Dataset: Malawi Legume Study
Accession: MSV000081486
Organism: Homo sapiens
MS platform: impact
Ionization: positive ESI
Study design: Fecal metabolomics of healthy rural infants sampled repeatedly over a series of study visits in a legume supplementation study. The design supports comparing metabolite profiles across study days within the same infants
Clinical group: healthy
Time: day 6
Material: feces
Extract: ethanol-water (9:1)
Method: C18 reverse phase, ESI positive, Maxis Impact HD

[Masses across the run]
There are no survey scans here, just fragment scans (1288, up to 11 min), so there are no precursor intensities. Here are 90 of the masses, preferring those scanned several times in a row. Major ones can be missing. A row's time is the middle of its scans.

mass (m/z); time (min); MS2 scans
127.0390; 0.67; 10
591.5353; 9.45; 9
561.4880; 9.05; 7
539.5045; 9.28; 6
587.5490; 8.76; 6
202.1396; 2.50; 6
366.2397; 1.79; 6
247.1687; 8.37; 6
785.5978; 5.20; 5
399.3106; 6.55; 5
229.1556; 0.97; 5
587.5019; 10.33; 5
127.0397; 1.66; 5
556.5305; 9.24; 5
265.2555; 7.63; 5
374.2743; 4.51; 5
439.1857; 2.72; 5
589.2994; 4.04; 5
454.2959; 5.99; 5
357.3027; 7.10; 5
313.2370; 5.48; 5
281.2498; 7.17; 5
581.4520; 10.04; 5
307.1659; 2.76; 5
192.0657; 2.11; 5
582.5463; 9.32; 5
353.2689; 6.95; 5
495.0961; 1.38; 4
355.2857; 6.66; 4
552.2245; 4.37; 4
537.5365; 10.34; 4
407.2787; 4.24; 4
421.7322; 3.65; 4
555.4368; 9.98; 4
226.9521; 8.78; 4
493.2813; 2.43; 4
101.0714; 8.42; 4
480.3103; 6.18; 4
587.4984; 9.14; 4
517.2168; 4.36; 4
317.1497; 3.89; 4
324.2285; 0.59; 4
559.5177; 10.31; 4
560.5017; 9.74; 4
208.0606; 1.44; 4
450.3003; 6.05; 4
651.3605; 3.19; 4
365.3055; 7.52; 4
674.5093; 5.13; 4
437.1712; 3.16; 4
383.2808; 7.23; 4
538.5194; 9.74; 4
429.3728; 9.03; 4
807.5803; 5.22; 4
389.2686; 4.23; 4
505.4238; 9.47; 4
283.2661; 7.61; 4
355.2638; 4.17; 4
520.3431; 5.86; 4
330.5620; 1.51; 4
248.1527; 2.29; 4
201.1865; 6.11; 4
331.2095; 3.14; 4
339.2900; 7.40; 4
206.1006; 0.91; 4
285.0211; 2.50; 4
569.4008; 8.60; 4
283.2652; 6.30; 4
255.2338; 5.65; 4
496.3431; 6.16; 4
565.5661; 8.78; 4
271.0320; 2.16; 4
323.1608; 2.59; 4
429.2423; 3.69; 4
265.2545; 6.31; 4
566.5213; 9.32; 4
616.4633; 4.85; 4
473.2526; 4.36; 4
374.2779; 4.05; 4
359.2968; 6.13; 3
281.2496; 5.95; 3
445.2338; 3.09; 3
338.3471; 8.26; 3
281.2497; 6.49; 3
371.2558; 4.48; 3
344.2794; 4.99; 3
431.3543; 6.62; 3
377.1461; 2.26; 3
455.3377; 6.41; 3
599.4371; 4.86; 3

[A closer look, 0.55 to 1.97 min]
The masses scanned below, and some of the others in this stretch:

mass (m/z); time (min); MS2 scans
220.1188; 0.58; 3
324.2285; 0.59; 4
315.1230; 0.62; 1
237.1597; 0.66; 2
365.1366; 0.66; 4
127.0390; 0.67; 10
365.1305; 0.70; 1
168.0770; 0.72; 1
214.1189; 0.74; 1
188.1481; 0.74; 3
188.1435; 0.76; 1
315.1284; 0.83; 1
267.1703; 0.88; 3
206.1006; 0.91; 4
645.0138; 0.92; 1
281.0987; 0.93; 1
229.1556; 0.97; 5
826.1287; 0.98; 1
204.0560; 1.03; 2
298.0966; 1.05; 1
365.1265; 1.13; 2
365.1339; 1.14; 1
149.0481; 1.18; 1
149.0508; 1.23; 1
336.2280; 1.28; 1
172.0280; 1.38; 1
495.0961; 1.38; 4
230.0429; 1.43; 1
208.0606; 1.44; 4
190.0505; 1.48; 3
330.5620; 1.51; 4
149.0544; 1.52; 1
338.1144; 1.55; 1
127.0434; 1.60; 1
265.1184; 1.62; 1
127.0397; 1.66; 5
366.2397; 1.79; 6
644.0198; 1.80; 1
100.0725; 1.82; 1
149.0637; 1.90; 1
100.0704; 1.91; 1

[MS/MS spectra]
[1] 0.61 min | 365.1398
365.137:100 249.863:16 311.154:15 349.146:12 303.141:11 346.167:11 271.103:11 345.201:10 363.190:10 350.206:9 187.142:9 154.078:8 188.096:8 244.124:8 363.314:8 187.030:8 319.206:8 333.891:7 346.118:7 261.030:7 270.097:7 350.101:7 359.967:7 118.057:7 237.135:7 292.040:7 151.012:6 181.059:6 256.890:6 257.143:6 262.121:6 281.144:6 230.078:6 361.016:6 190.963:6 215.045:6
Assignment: Best ion formula, uncertain: C20H22NaO5+. Another ion of the same compound would help confirm this.

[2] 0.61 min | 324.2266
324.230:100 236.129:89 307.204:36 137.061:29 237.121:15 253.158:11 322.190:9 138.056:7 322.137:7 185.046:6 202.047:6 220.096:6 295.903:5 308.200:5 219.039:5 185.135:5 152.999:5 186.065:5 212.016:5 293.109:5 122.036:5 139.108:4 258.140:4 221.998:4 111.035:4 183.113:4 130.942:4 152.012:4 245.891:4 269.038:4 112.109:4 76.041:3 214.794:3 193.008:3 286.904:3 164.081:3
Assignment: Best ion formula, uncertain: C17H30N3O3+. A better scan would help confirm this.
Peak formulas, by exact mass:
- m/z 324.230 C17H30N3O3+ (precursor)
- m/z 308.200 C16H26N3O3+ (loss of CH4)
- m/z 307.204 C17H27N2O3+ (loss of NH3)
- m/z 253.158 C13H21N2O3+ (loss of C4H9N)
- m/z 236.129 C13H18NO3+ (loss of C4H12N2)
- m/z 185.135 C14H17+
- m/z 183.113 C9H15N2O2+
- m/z 138.056 C7H8NO2+
- m/z 137.061 C8H9O2+
- m/z 122.036 C5H4N3O+

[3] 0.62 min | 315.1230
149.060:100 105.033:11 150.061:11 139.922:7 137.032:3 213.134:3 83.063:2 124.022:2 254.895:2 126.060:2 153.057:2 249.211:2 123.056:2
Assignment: Likely Diethylene glycol dibenzoate, O=C(OCCOCCOC(=O)c1ccccc1)c1ccccc1 (C18H18O5, [M+H]+).
Peak formulas, by exact mass:
- m/z 149.060 C9H9O2+
- m/z 105.033 C7H5O+ benzoyl
Chance of each structure for C18H18O5 [M+H]+:
- Diethylene glycol dibenzoate, O=C(OCCOCCOC(=O)c1ccccc1)c1ccccc1: 0.85
- none of these: 0.15

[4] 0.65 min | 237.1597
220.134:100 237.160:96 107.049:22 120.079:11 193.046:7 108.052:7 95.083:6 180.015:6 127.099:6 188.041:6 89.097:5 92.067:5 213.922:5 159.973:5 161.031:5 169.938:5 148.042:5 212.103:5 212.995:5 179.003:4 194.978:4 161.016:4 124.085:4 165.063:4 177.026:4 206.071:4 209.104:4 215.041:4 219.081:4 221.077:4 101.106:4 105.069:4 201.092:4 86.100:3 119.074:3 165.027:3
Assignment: Best ion formula, uncertain: C13H21N2O2+.
Peak formulas, by exact mass:
- m/z 237.160 C13H21N2O2+ (precursor)
- m/z 220.134 C13H18NO2+ (loss of NH3)
- m/z 107.049 C7H7O+
- m/z 89.097 C5H13O+

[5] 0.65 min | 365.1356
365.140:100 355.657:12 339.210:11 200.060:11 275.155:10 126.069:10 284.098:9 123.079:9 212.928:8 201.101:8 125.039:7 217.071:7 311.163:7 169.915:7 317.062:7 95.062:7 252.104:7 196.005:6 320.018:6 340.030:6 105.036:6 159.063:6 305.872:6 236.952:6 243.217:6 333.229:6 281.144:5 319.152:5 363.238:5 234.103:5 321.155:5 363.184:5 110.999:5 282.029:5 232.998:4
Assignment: The ion is C20H22NaO5+. Another ion of the same compound would help confirm this.

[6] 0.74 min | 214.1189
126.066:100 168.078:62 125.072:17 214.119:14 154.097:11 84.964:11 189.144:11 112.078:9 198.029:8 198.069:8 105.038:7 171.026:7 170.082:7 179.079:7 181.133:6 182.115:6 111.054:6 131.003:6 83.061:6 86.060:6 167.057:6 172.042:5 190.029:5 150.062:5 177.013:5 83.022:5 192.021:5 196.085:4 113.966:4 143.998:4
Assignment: Best ion formula, uncertain: C9H16N3O3+.
Peak formulas, by exact mass:
- m/z 214.119 C9H16N3O3+ (precursor)
- m/z 168.078 C7H10N3O2+ (loss of C2H6O)
- m/z 154.097 C7H12N3O+ (loss of C2H4O2)
- m/z 126.066 C5H8N3O+ (loss of C4H8O2)
- m/z 125.072 C6H9N2O+ (loss of C3H7NO2)
- m/z 112.078 C6H10NO+
- m/z 86.060 C4H8NO+
- m/z 83.061 C4H7N2+

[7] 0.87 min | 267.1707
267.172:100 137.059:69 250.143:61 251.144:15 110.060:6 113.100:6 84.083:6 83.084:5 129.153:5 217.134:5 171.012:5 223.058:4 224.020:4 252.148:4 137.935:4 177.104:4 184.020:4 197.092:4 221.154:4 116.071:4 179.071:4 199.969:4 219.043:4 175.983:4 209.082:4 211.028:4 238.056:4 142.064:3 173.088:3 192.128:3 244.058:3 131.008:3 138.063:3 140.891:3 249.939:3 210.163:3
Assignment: Best ion formula, uncertain: C14H23N2O3+.
Peak formulas, by exact mass:
- m/z 267.172 C14H23N2O3+ (precursor)
- m/z 250.143 C14H20NO3+ (loss of NH3)
- m/z 217.134 C13H17N2O+
- m/z 197.092 C9H13N2O3+ (loss of C5H10)
- m/z 179.071 C10H11O3+ (loss of C4H12N2)
- m/z 177.104 C10H13N2O+ (loss of C4H10O2)
- m/z 137.059 C8H9O2+
- m/z 116.071 C5H10NO2+
- m/z 110.060 C6H8NO+
- m/z 84.083 C5H10N+
- m/z 83.084 C6H11+
Chance of each structure for C14H22N2O3 [M+H]+:
- COc1cc(CCC(=O)NCCCCN)ccc1O: 0.34
- none of these: 0.66

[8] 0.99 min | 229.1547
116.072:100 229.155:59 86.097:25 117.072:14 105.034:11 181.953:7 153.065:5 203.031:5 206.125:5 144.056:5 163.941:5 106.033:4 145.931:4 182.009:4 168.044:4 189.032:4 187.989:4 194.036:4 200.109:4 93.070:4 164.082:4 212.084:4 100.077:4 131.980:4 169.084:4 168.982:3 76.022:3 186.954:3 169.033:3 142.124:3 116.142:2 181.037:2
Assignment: Ion C11H21N2O3+, likely [M+H]+ of C11H20N2O3; structure open. Class: Carboxylic acids and derivatives.
Peak formulas, by exact mass:
- m/z 229.155 C11H21N2O3+ (precursor)
- m/z 116.072 C5H10NO2+
- m/z 105.034 C7H5O+
- m/z 86.097 C5H12N+

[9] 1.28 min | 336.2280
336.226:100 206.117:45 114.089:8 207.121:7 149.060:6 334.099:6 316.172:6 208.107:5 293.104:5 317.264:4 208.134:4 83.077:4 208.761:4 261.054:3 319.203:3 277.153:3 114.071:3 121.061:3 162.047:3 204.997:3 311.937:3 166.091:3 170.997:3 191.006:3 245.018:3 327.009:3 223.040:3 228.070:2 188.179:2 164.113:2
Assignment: Ion C18H30N3O3+, likely [M+H]+ of C18H29N3O3; structure open. A better scan would help confirm this.
Peak formulas, by exact mass:
- m/z 336.226 C18H30N3O3+ (precursor)
- m/z 319.203 C18H27N2O3+ (loss of NH3)
- m/z 277.153 C15H21N2O3+ (loss of C3H9N)
- m/z 208.134 C12H18NO2+
- m/z 208.107 C10H14N3O2+
- m/z 206.117 C12H16NO2+
- m/z 149.060 C9H9O2+
- m/z 121.061 C3H9N2O3+
Chance of each structure for C18H29N3O3 [M+H]+:
- CC(=O)NCCCCNCCCNC(=O)CCc1ccc(O)cc1 (in silico): 0.18
- none of these: 0.82

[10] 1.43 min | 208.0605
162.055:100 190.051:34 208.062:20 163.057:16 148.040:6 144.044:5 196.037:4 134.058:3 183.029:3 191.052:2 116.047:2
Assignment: Ion C10H10NO4+, likely [M+H]+ of C10H9NO4; structure open.
Peak formulas, by exact mass:
- m/z 208.062 C10H10NO4+ (precursor)
- m/z 190.051 C10H8NO3+ (loss of H2O)
- m/z 162.055 C9H8NO2+ (loss of CH2O2)
- m/z 148.040 C8H6NO2+ (loss of C2H4O2)
- m/z 144.044 C9H6NO+ (loss of CH2O2 + H2O)
Chance of each structure for C10H9NO4 [M+H]+:
- 2-(6-hydroxy-2-oxo-1,3-dihydroindol-3-yl)acetic acid, O=C(O)CC1C(=O)Nc2cc(O)ccc21: 0.08
- 2-(7-hydroxy-2-oxo-1,3-dihydroindol-3-yl)acetic acid, O=C(O)CC1C(=O)Nc2c(O)cccc21: 0.07
- 2-(5-hydroxy-2-oxo-1,3-dihydroindol-3-yl)acetic acid, O=C(O)CC1C(=O)Nc2ccc(O)cc21 (in silico): 0.05
- none of these: 0.80

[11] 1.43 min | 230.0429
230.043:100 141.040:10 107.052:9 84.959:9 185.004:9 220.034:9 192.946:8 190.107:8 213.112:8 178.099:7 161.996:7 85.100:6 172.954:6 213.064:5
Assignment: Elutes with scan 10, and the two masses fit one molecule, C10H9NO4, as [M+H]+ there and [M+Na]+ here. The ion is then C10H9NNaO4+.

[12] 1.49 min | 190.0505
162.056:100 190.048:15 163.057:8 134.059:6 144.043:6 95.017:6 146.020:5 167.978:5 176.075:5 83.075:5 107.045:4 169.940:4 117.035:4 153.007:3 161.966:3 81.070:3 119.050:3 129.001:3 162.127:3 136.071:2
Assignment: Appears at about the same time as scan 10, and together they fit one molecule, C10H9NO4, as [M+H]+ there and [M+H-H2O]+ here. That would make the ion C10H8NO3+.
Peak formulas, by exact mass:
- m/z 162.056 C9H8NO2+ (loss of CO)
- m/z 144.043 C9H6NO+ (loss of CH2O2)
Chance of each structure for C10H7NO3 [M+H]+:
- Kynurenic acid, O=C(O)c1cc(=O)c2ccccc2[nH]1: 0.20
- 8-hydroxy-2-quinolinecarboxylic acid, O=C(O)c1ccc2cccc(O)c2n1: 0.05
- none of these: 0.75

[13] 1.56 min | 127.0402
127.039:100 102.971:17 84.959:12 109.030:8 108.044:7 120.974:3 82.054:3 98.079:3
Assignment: Best ion formula, uncertain: C6H7O3+. A better scan would help confirm this.

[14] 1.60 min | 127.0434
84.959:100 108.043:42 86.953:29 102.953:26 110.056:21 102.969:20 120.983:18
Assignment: Likely inorganic or metal-containing ion. A better scan would help confirm this.

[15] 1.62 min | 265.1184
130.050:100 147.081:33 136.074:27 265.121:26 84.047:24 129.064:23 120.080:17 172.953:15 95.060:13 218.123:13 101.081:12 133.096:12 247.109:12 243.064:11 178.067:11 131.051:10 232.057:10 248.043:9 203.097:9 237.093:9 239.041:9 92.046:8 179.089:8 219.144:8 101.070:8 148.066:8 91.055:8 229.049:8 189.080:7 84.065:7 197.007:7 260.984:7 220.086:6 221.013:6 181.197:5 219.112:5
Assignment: [M+H]+ of C13H16N2O4; best candidate, uncertain: Phenylacetylglutamine, NC(=O)CCC(NC(=O)Cc1ccccc1)C(=O)O. Class: Carboxylic acids and derivatives.
Peak formulas, by exact mass:
- m/z 265.121 C13H17N2O4+ (precursor)
- m/z 247.109 C13H15N2O3+ (loss of H2O)
- m/z 219.112 C12H15N2O2+ (loss of CH2O2)
- m/z 147.081 C10H11O+
- m/z 133.096 C5H13N2O2+
- m/z 130.050 C5H8NO3+
- m/z 101.070 C4H9N2O+
- m/z 95.060 C5H7N2+
- m/z 91.055 C7H7+
Chance of each structure for C13H16N2O4 [M+H]+:
- Phenylacetylglutamine, NC(=O)CCC(NC(=O)Cc1ccccc1)C(=O)O: 0.58
- none of these: 0.42

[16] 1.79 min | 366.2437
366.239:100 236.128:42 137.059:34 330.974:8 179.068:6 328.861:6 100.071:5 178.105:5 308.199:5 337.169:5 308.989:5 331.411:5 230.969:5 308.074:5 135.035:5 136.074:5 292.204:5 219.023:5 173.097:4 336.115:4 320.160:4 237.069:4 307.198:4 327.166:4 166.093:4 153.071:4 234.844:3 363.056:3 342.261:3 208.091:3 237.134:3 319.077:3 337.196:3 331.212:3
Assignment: Ion C19H32N3O4+, likely [M+H]+ of C19H31N3O4; structure open. Class: Phenols. A better scan would help confirm this.
Peak formulas, by exact mass:
- m/z 366.239 C19H32N3O4+ (precursor)
- m/z 308.199 C16H26N3O3+ (loss of C3H6O)
- m/z 292.204 C16H26N3O2+ (loss of C3H6O2)
- m/z 236.128 C13H18NO3+
- m/z 173.097 C12H13O+
- m/z 153.071 C12H9+
- m/z 136.074 C3H10N3O3+
Chance of each structure for C19H31N3O4 [M+H]+:
- COc1cc(CCC(=O)NCCCNCCCCNC(C)=O)ccc1O (in silico): 0.18
- none of these: 0.82

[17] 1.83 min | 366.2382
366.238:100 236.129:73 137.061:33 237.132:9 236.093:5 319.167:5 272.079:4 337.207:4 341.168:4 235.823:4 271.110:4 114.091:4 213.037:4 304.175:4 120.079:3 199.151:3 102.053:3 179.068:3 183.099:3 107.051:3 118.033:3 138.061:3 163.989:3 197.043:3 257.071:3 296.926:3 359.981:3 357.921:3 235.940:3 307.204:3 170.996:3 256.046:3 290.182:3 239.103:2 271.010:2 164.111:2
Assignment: Ion C19H32N3O4+, likely [M+H]+ of C19H31N3O4; structure open. Class: Phenols.
Peak formulas, by exact mass:
- m/z 366.238 C19H32N3O4+ (precursor)
- m/z 236.129 C13H18NO3+
- m/z 236.093 C12H14NO4+
- m/z 199.151 C15H19+
- m/z 137.061 C8H9O2+
- m/z 114.091 C6H12NO+
- m/z 107.051 C7H7O+
Chance of each structure for C19H31N3O4 [M+H]+:
- COc1cc(CCC(=O)NCCCNCCCCNC(C)=O)ccc1O (in silico): 0.20
- none of these: 0.80

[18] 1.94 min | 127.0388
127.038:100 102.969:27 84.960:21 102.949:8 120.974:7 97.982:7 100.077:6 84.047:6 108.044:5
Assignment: Best ion formula, uncertain: C6H7O3+. A better scan would help confirm this.

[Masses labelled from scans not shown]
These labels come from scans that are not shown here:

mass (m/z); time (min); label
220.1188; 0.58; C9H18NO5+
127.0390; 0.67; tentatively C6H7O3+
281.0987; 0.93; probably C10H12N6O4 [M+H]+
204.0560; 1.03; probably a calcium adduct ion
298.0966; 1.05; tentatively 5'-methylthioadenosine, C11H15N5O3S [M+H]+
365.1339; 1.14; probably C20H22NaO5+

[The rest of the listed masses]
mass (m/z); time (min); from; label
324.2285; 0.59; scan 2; tentatively C17H30N3O3+
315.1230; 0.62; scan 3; likely Diethylene glycol dibenzoate, C18H18O5 [M+H]+, usually a lab contaminant
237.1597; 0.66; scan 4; tentatively C13H21N2O2+
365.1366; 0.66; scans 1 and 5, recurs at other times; tentatively C20H22NaO5+ (perhaps background, or a peak's tail)
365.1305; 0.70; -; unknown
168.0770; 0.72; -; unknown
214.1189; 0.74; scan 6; tentatively C9H16N3O3+
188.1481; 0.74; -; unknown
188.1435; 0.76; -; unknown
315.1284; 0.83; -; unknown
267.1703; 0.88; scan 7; tentatively C14H23N2O3+
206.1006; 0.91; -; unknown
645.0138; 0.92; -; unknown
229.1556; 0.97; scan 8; probably C11H20N2O3 [M+H]+
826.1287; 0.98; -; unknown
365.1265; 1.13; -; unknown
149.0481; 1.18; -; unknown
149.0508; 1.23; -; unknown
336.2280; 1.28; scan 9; probably C18H29N3O3 [M+H]+
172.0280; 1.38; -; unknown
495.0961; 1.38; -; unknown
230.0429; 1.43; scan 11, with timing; probably [M+Na]+ of the molecule that gives 208.0606 (C10H9NO4)
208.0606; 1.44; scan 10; probably C10H9NO4 [M+H]+
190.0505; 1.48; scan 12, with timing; probably [M+H-H2O]+ of the molecule that gives 208.0606 (C10H9NO4)
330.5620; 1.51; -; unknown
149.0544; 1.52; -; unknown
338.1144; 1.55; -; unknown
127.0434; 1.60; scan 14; probably an inorganic or metal-containing ion
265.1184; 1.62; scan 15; tentatively Phenylacetylglutamine, C13H16N2O4 [M+H]+
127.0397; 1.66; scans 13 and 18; tentatively C6H7O3+
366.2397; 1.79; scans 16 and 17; probably C19H31N3O4 [M+H]+
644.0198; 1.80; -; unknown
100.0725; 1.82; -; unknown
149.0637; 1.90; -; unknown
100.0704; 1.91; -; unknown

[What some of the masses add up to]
- At 1.44 min, 3 masses probably come from one molecule, C10H9NO4: 208.0606 [M+H]+, 230.0429 [M+Na]+ and 190.0505 [M+H-H2O]+.